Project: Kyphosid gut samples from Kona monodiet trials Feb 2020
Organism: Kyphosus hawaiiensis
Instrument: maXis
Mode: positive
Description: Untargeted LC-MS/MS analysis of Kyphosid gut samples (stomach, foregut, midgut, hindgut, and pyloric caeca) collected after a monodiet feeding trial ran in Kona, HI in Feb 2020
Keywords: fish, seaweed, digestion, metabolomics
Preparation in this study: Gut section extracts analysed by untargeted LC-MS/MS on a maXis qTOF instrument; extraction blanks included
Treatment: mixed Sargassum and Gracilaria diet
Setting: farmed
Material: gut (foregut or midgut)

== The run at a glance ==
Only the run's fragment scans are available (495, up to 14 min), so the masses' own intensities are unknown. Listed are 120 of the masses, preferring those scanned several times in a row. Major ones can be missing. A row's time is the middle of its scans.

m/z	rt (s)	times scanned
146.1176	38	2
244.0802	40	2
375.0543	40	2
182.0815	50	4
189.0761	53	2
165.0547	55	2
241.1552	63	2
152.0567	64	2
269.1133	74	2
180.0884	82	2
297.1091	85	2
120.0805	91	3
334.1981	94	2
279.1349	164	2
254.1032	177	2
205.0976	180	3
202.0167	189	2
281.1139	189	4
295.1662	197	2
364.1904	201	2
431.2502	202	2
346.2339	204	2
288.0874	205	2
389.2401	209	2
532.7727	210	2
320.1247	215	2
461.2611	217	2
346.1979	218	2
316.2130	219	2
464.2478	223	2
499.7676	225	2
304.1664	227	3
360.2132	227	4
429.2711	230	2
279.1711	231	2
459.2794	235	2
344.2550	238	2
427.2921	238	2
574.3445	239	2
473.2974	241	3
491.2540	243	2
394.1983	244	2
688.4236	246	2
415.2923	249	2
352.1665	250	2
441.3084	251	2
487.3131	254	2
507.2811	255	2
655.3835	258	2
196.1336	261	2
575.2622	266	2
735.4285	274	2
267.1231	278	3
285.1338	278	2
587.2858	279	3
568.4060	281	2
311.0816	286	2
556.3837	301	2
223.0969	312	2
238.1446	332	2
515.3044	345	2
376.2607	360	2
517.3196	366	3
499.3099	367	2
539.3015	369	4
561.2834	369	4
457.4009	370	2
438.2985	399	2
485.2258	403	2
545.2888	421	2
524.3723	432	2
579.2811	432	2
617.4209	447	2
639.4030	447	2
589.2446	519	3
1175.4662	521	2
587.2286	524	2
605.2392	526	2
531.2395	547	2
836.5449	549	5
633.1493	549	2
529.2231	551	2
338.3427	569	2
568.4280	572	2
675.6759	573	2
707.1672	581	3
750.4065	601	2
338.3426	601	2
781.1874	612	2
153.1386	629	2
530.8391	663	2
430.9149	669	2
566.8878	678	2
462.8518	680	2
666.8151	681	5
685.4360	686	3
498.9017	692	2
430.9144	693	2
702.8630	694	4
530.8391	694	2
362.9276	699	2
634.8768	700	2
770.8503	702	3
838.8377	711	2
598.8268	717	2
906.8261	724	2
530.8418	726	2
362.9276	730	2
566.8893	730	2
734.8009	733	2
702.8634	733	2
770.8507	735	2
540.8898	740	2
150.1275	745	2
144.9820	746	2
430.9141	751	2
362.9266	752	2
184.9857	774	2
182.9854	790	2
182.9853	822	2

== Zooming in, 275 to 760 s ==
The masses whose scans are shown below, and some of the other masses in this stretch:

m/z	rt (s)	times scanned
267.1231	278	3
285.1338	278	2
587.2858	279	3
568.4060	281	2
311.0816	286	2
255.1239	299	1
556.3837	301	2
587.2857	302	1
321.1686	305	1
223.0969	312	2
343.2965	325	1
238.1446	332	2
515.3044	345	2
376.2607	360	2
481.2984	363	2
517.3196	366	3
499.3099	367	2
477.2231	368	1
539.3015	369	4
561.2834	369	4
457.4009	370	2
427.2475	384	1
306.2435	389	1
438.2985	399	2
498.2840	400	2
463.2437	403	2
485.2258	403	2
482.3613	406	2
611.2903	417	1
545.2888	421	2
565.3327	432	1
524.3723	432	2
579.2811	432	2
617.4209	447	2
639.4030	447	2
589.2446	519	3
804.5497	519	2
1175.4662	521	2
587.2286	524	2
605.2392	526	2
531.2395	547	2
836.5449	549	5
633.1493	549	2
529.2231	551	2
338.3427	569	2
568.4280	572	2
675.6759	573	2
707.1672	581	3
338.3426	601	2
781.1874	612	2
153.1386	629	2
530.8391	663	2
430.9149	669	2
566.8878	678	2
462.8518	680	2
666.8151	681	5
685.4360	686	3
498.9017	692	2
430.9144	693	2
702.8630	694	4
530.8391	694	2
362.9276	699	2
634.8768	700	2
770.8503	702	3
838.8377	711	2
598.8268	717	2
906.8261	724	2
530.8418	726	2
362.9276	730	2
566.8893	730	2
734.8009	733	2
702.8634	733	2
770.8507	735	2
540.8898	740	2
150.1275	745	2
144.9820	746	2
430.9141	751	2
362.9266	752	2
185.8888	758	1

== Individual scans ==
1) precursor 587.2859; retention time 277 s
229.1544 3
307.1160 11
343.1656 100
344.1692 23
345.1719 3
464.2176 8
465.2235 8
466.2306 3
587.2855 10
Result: Likely formula C33H38N4O6 ([M+H]+, ion C33H39N4O6+). Confidence 0.96. Class: Tetrapyrroles and derivatives.
Chance of each structure for C33H38N4O6 [M+H]+: 13% C=CC1=C(C)C(Cc2[nH]c(C=C3N=C(CC4NC(=O)C(C)=C4C=C)C(C)=C3CCC(=O)O)c(CCC(=O)O)c2C)NC1=O (in silico); 87% none of these
Peak assignments: 307.1160 C16H19O6+; 343.1656 C19H23N2O4+; 464.2176 C26H30N3O5+ (C7H9NO lost); 587.2855 C33H39N4O6+ (precursor)

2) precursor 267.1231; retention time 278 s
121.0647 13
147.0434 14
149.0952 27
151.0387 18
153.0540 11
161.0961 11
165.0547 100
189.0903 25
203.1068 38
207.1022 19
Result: Composition C14H19O5+; not identified further. Confidence 0.98.
Peak assignments: 121.0647 C8H9O+ (C6H10O4 lost); 147.0434 C9H7O2+ (C5H12O3 lost); 149.0952 C10H13O+ (C4H6O4 lost); 151.0387 C8H7O3+ (C6H12O2 lost); 153.0540 C8H9O3+ (C6H10O2 lost); 161.0961 C11H13O+ (C3H6O4 lost); 165.0547 C9H9O3+ (C5H10O2 lost); 189.0903 C12H13O2+ (C2H6O3 lost); 203.1068 C13H15O2+ (CH2O2 + H2O lost)

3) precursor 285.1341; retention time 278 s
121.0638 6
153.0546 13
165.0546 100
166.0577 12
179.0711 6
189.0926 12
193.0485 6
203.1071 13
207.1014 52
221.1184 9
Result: Tentative composition C14H21O6+. Another ion of the same compound would help confirm this. Confidence 0.82.
Peak assignments: 121.0638 C8H9O+ (C6H12O5 lost); 153.0546 C8H9O3+ (C6H12O3 lost); 165.0546 C9H9O3+ (C5H12O3 lost); 207.1014 C12H15O3+ (C2H6O3 lost)

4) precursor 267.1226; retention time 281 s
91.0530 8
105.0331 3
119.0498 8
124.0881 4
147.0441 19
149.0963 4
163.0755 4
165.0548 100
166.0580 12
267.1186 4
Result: Composition C14H19O5+; not identified further. This scan alone may not settle the call. Confidence 0.90.
Peak assignments: 91.0530 C7H7+ (C7H12O5 lost); 147.0441 C9H7O2+ (C5H12O3 lost); 163.0755 C10H11O2+ (C4H8O3 lost); 165.0548 C9H9O3+ (C5H10O2 lost); 267.1186 C14H19O5+ (precursor)

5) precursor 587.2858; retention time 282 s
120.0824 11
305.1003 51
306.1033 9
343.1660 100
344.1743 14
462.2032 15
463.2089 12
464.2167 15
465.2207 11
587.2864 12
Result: Likely formula C33H38N4O6 ([M+H]+, ion C33H39N4O6+). Confidence 0.91. Class: Tetrapyrroles and derivatives. This scan alone may not settle the call.
Chance of each structure for C33H38N4O6 [M+H]+: 12% C=CC1=C(C)C(Cc2[nH]c(C=C3N=C(CC4NC(=O)C(C)=C4C=C)C(C)=C3CCC(=O)O)c(CCC(=O)O)c2C)NC1=O (in silico); 88% none of these
Peak assignments: 305.1003 C16H17O6+; 343.1660 C22H21N3O+•; 344.1743 C22H22N3O+; 462.2032 C31H28NO3+; 463.2089 C28H31O6+ (C5H8N4 lost); 464.2167 C26H30N3O5+ (C7H9NO lost); 587.2864 C33H39N4O6+ (precursor)

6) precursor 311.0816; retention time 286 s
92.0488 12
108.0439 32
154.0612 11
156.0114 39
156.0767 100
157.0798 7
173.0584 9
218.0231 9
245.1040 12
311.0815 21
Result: Likely Sulfadimethoxine, COc1cc(NS(=O)(=O)c2ccc(N)cc2)nc(OC)n1 (C12H14N4O4S, [M+H]+). Confidence 0.79. Class: Benzene and substituted derivatives.
Chance of each structure for C12H14N4O4S [M+H]+: 79% Sulfadimethoxine, COc1cc(NS(=O)(=O)c2ccc(N)cc2)nc(OC)n1; 9% sulphamoprine, COc1cc(OC)nc(NS(=O)(=O)c2ccc(N)cc2)n1; 5% Sulfadoxine, COc1ncnc(NS(=O)(=O)c2ccc(N)cc2)c1OC; 7% none of these
Peak assignments: 92.0488 C6H6N+ from *c1ccc(N)cc1; 108.0439 C6H6NO+; 154.0612 C6H8N3O2+ from *Nc1cc(OC)nc(OC)n1; 156.0114 C6H6NO2S+ from *S(=O)(=O)c1ccc(N)cc1; 156.0767 C6H10N3O2+ from *Nc1cc(OC)nc(OC)n1; 218.0231 C6H8N3O4S+ from *S(=O)(=O)Nc1cc(OC)nc(OC)n1; 311.0815 C12H15N4O4S+ (precursor)

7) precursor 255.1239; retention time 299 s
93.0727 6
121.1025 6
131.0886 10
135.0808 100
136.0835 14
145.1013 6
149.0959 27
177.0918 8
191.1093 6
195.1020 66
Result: Neutral losses: C2H4O2 to 195.1020. Low-mass fragments fit 149.0959 C10H13O+, 145.1013 C11H13+.

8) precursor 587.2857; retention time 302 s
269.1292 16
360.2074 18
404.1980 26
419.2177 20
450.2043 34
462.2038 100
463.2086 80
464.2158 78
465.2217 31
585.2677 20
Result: Likely formula C33H38N4O6 ([M+H]+, ion C33H39N4O6+). Confidence 0.88. Class: Tetrapyrroles and derivatives.
Chance of each structure for C33H38N4O6 [M+H]+: 12% C=CC1=C(C)C(=O)NC1=CC1=NC(=Cc2[nH]c(CC3NC(=O)C(CC)=C3C)c(C)c2CCC(=O)O)C(CCC(=O)O)=C1C (in silico); 88% none of these
Peak assignments: 419.2177 C22H31N2O6+ (C11H8N2 lost); 450.2043 C30H28NO3+ (C3H11N3O3 lost); 462.2038 C31H28NO3+; 464.2158 C26H30N3O5+ (C7H9NO lost)

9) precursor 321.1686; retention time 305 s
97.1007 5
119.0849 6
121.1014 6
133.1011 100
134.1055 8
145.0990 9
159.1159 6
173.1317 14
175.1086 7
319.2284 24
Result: Low-mass fragments fit 173.1317 C13H17+, 159.1159 C12H15+, 133.1011 C10H13+, 121.1014 C9H13+, 119.0849 C9H11+.

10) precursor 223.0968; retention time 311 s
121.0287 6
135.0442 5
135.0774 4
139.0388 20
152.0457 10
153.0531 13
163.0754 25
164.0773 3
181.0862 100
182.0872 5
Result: Composition C12H15O4+; not identified further. Confidence 1.00.
Peak assignments: 121.0287 C7H5O2+ (C5H10O2 lost); 135.0442 C8H7O2+ (C4H8O2 lost); 139.0388 C7H7O3+ (C5H8O lost); 153.0531 C8H9O3+ (C4H6O lost); 163.0754 C10H11O2+ (C2H4O2 lost); 181.0862 C10H13O3+ (C2H2O lost)

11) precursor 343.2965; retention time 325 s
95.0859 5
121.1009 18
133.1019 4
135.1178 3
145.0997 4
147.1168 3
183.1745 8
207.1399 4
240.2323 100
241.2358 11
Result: Composition C19H39N2O3+; not identified further. Confidence 1.00. Class: Carboxylic acids and derivatives.
Peak assignments: 95.0859 C7H11+; 121.1009 C9H13+; 145.0997 C11H13+; 183.1745 C12H23O+ (C7H16N2O2 lost); 240.2323 C15H30NO+ (C4H9NO2 lost)

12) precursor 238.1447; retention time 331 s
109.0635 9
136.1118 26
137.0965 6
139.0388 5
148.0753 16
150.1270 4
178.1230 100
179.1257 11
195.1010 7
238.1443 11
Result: Likely formula C13H19NO3 ([M+H]+, ion C13H20NO3+). This scan alone may not settle the call. Confidence 0.81.
Peak assignments: 109.0635 C7H9O+ (C6H11NO2 lost); 136.1118 C9H14N+ (C4H6O3 lost); 137.0965 C9H13O+ (C4H7NO2 lost); 139.0388 C7H7O3+ (C6H13N lost); 148.0753 C9H10NO+ (C4H10O2 lost); 178.1230 C11H16NO+ (C2H4O2 lost); 195.1010 C11H15O3+ (C2H5N lost); 238.1443 C13H20NO3+ (precursor)

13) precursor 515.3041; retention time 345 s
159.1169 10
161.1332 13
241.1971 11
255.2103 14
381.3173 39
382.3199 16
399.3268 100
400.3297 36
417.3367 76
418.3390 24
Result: Composition C27H47O7S+; not identified further. Confidence 1.00. Class: Steroids and steroid derivatives.
Peak assignments: 159.1169 C12H15+; 241.1971 C15H29S+; 255.2103 C19H27+; 381.3173 C24H45OS+ (C3H2O6 lost); 399.3268 C24H47O2S+ (C3O5 lost); 417.3367 C27H45O3+ (H2O4S lost)

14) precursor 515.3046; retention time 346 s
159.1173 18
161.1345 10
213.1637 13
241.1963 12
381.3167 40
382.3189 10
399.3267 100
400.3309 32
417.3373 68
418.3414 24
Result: Likely formula C27H46O7S ([M+H]+, ion C27H47O7S+). Confidence 0.82. Class: Steroids and steroid derivatives.
Peak assignments: 161.1345 C9H21S+; 213.1637 C16H21+; 381.3167 C24H45OS+ (C3H2O6 lost); 399.3267 C24H47O2S+ (C3O5 lost)

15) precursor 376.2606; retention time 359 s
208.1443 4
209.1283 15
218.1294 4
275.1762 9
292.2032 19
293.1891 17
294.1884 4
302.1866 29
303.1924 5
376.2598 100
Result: Likely CC(C)(C)C(=O)Nc1cc(NC(=O)C(C)(C)C)cc(NC(=O)C(C)(C)C)c1 (C21H33N3O3, [M+H]+). Confidence 0.71. Class: Benzene and substituted derivatives.
Chance of each structure for C21H33N3O3 [M+H]+: 71% CC(C)(C)C(=O)Nc1cc(NC(=O)C(C)(C)C)cc(NC(=O)C(C)(C)C)c1; 29% none of these
Peak assignments: 208.1443 C11H18N3O+ (C10H16O2 lost); 209.1283 C11H17N2O2+ (C10H17NO lost); 218.1294 C14H18O2+•; 292.2032 C18H28O3+•; 376.2598 C21H34N3O3+ (precursor)

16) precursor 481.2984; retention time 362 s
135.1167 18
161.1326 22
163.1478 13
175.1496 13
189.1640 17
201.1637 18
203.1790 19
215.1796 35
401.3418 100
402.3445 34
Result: Likely formula C27H48O7S ([M+H-2H2O]+, ion C27H45O5S+). Confidence 0.82.
Peak assignments: 135.1167 C10H15+; 161.1326 C12H17+; 163.1478 C12H19+; 189.1640 C14H21+; 201.1637 C15H21+; 203.1790 C15H23+; 215.1796 C16H23+; 401.3418 C27H45O2+ (SO3 lost)

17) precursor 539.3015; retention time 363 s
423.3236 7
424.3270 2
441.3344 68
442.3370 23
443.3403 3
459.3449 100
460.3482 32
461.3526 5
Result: Likely formula C27H48O7S ([M+Na]+, ion C27H48NaO7S+). Confidence 0.87. Class: Steroids and steroid derivatives.
Peak assignments: 423.3236 C24H48NaO2S+ (C3O5 lost); 441.3344 C27H46NaO3+ (H2O4S lost); 459.3449 C27H48NaO4+ (SO3 lost)

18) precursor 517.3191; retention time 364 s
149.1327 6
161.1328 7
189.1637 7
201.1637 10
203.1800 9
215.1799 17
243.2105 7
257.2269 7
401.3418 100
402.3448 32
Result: Appears at about the same time as scan 16, and the two masses fit one molecule, C27H48O7S, as [M+H-2H2O]+ there and [M+H]+ here. The ion is then C27H49O7S+.
Chance of each structure for C27H48O7S [M+H]+: 7% CC(CO)CCCC(C)C1CCC2C3C(O)CC4C(O)C(OS(=O)(=O)O)CCC4(C)C3CCC12C; 7% CC(CCCC(CO)COS(=O)(=O)O)C1CCC2C3C(O)CC4CC(O)CCC4(C)C3CCC12C (in silico); 5% CC(CCCC(C)C1CCC2C3C(O)CC4C(O)C(O)CCC4(C)C3CCC12C)COS(=O)(=O)O; 81% none of these
Peak assignments: 149.1327 C11H17+; 161.1328 C12H17+; 189.1637 C14H21+; 201.1637 C15H21+; 243.2105 C18H27+; 401.3418 C24H49O2S+ (C3O5 lost)

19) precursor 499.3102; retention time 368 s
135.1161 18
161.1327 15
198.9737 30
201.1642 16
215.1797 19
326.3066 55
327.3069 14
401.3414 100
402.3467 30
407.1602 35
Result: Elutes with scan 16, and the two masses fit one molecule, C27H48O7S, as [M+H-2H2O]+ there and [M+H-H2O]+ here. So this ion is probably C27H47O6S+.
Peak assignments: 135.1161 C10H15+; 161.1327 C12H17+; 215.1797 C16H23+; 327.3069 C21H43S+ (C6H4O6 lost); 401.3414 C27H45O2+ (H2O4S lost)

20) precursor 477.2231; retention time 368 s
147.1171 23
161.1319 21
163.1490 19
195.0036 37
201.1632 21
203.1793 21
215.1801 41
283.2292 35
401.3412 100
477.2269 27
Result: Low-mass fragments fit 161.1319 C12H17+.

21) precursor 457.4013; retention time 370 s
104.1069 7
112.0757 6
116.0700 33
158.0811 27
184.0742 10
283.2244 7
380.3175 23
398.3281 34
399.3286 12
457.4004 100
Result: Low-mass fragments fit 158.0811 C7H12NO3+, 116.0700 C5H10NO2+, 112.0757 C6H10NO+, 104.1069 C5H14NO+.

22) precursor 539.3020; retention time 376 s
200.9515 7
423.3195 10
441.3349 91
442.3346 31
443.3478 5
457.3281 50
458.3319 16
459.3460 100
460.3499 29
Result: Composition C27H48NaO7S+; not identified further. This scan alone may not settle the call.

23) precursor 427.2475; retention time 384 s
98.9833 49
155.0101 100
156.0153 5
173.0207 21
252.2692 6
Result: Likely formula C19H39O8P ([M+H]+, ion C19H40O8P+). Confidence 0.95. Class: Glycerophospholipids.
Peak assignments: 98.9833 H4O4P+; 155.0101 C3H8O5P+; 173.0207 C3H10O6P+

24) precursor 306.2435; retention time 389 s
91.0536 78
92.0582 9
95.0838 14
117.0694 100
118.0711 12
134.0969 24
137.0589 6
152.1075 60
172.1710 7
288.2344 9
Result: Low-mass fragments fit 117.0694 C9H9+, 91.0536 C7H7+.

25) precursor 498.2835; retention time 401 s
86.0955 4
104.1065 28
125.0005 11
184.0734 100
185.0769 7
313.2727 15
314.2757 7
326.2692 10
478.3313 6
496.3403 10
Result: Tentatively the lipid LPS 16:0 (C22H44NO9P, [M+H]+). Confidence 0.63.
Peak assignments: 104.1065 C5H14NO+; 184.0734 C5H15NO4P+; 313.2727 C19H37O3+ (C3H8NO6P lost); 326.2692 C19H36NO3+ (C3H9O6P lost)

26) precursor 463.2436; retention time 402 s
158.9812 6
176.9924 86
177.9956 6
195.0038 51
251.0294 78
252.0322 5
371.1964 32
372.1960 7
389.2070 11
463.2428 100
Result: Tentatively the lipid LPG O-14:1 (C20H41O8P, [M+Na]+).

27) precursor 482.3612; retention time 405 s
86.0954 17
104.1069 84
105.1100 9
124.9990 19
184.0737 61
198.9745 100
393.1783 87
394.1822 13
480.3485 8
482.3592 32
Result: Composition C24H53NO6P+; not identified further. This scan alone may not settle the call.

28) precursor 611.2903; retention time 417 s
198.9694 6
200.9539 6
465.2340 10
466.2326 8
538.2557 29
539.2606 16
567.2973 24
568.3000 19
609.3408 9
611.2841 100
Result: Tentative composition C35H39N4O6+. This scan alone may not settle the call.

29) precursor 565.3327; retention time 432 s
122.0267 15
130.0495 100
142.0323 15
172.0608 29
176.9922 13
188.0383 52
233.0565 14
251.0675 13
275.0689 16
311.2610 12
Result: Likely formula C30H48N2O6S ([M+H]+, ion C30H49N2O6S+). Confidence 0.84.
Chance of each structure for C30H48N2O6S [M+H]+: 16% CC(=O)NC(CCC(=O)NC(CSCC=C(C)CCC=C(C)CCC=C(C)CCC=C(C)C)C(=O)O)C(=O)O (in silico); 84% none of these
Peak assignments: 122.0267 C3H8NO2S+; 130.0495 C5H8NO3+; 142.0323 C6H8NOS+; 172.0608 C7H10NO4+; 311.2610 C22H33N+•

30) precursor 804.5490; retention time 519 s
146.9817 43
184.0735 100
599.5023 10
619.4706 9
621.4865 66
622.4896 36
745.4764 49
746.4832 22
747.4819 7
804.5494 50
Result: Composition C44H80NNaO8P+; not identified further. Confidence 0.98.
Peak assignments: 146.9817 C2H5NaO4P+; 599.5023 C39H67O4+; 619.4706 C41H63O4+; 621.4865 C41H65O4+; 622.4896 C35H70NNaO4P+ (C9H10O4 lost); 745.4764 C41H71NaO8P+ (C3H9N lost); 746.4832 C41H72NaO8P+•; 804.5494 C44H80NNaO8P+ (precursor)

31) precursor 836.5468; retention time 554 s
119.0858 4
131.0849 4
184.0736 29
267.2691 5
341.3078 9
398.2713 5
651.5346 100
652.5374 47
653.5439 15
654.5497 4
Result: PS 40:6, C46H78NO10P, [M+H]+; phosphatidylserine by its class-specific fragments. Only the total of carbons and double bonds is known.
Peak assignments: 131.0849 C10H11+; 651.5346 C43H71O4+ (C3H8NO6P lost)

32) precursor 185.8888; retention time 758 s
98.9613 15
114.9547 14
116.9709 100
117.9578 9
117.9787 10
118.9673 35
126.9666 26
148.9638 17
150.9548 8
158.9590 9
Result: Reads as inorganic or metal-containing ion. Confidence 0.80.

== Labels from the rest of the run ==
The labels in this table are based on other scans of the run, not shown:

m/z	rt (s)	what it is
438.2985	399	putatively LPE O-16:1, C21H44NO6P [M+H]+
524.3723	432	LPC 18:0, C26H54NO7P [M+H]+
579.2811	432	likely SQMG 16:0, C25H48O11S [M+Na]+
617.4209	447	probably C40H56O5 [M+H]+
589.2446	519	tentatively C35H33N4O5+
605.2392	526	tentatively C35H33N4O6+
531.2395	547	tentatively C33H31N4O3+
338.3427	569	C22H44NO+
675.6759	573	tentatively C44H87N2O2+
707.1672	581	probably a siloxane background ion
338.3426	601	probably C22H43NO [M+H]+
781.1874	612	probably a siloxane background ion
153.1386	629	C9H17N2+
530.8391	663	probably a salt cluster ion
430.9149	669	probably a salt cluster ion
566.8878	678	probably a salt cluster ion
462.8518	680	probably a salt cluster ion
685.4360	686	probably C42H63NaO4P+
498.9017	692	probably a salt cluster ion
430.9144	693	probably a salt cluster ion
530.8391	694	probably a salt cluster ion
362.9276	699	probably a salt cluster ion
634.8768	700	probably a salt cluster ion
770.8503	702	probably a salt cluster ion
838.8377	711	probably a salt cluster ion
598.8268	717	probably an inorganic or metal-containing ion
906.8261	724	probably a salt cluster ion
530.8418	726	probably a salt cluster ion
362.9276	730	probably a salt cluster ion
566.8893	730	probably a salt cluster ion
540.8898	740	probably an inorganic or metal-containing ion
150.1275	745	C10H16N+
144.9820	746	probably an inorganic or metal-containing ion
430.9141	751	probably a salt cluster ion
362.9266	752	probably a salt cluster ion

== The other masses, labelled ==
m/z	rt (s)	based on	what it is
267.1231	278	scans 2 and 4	C14H19O5+
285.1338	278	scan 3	tentatively C14H21O6+
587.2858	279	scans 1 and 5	probably C33H38N4O6 [M+H]+
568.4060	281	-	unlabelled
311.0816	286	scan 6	likely Sulfadimethoxine, C12H14N4O4S [M+H]+, often an added standard
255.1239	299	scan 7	unlabelled
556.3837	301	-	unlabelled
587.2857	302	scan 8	probably C33H38N4O6 [M+H]+
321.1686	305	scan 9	unlabelled
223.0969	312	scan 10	C12H15O4+
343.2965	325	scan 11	C19H39N2O3+
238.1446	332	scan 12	probably C13H19NO3 [M+H]+
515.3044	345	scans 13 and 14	probably C27H46O7S [M+H]+
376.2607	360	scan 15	likely CC(C)(C)C(=O)Nc1cc(NC(=O)C(C)(C)C)cc(NC(=O)C(C)(C)C)c1, C21H33N3O3 [M+H]+, usually a lab contaminant
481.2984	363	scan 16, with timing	probably [M+H-2H2O]+ of the molecule that gives 517.3196 (C27H48O7S)
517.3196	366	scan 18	probably C27H48O7S [M+H]+
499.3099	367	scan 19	tentatively C27H47O6S+
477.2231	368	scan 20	unlabelled
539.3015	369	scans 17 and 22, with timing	probably [M+Na]+ of the molecule that gives 517.3196 (C27H48O7S)
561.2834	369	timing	probably [M+2Na-H]+ of the molecule that gives 517.3196 (C27H48O7S)
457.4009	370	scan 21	unlabelled
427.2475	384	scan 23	probably C19H39O8P [M+H]+
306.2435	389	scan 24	unlabelled
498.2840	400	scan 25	tentatively LPS 16:0, C22H44NO9P [M+H]+
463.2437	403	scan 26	tentatively LPG O-14:1, C20H41O8P [M+Na]+
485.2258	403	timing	probably [M+2Na-H]+ of the molecule that gives 463.2437 (tentatively LPG O-14:1)
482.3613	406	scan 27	probably C24H53NO6P+
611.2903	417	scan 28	tentatively C35H39N4O6+
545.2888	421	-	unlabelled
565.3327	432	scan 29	probably C30H48N2O6S [M+H]+
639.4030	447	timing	probably [M+Na]+ of the molecule that gives 617.4209 (C40H56O5)
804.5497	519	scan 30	C44H80NNaO8P+
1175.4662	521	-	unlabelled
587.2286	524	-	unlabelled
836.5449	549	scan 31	PS 40:6, C46H78NO10P [M+H]+
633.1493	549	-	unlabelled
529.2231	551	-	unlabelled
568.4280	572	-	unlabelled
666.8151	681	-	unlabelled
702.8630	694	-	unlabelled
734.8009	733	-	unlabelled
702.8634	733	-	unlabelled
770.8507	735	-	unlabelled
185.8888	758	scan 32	probably an inorganic or metal-containing ion

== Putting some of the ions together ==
- At 366 s, 4 masses probably come from one molecule, C27H48O7S: 517.3196 [M+H]+, 539.3015 [M+Na]+, 481.2984 [M+H-2H2O]+ and 561.2834 [M+2Na-H]+.
- At 403 s, 2 masses probably come from one molecule, tentatively LPG O-14:1 (C20H41O8P): 463.2437 [M+Na]+ and 485.2258 [M+2Na-H]+.
- At 447 s, 2 masses probably come from one molecule, C40H56O5: 617.4209 [M+H]+ and 639.4030 [M+Na]+.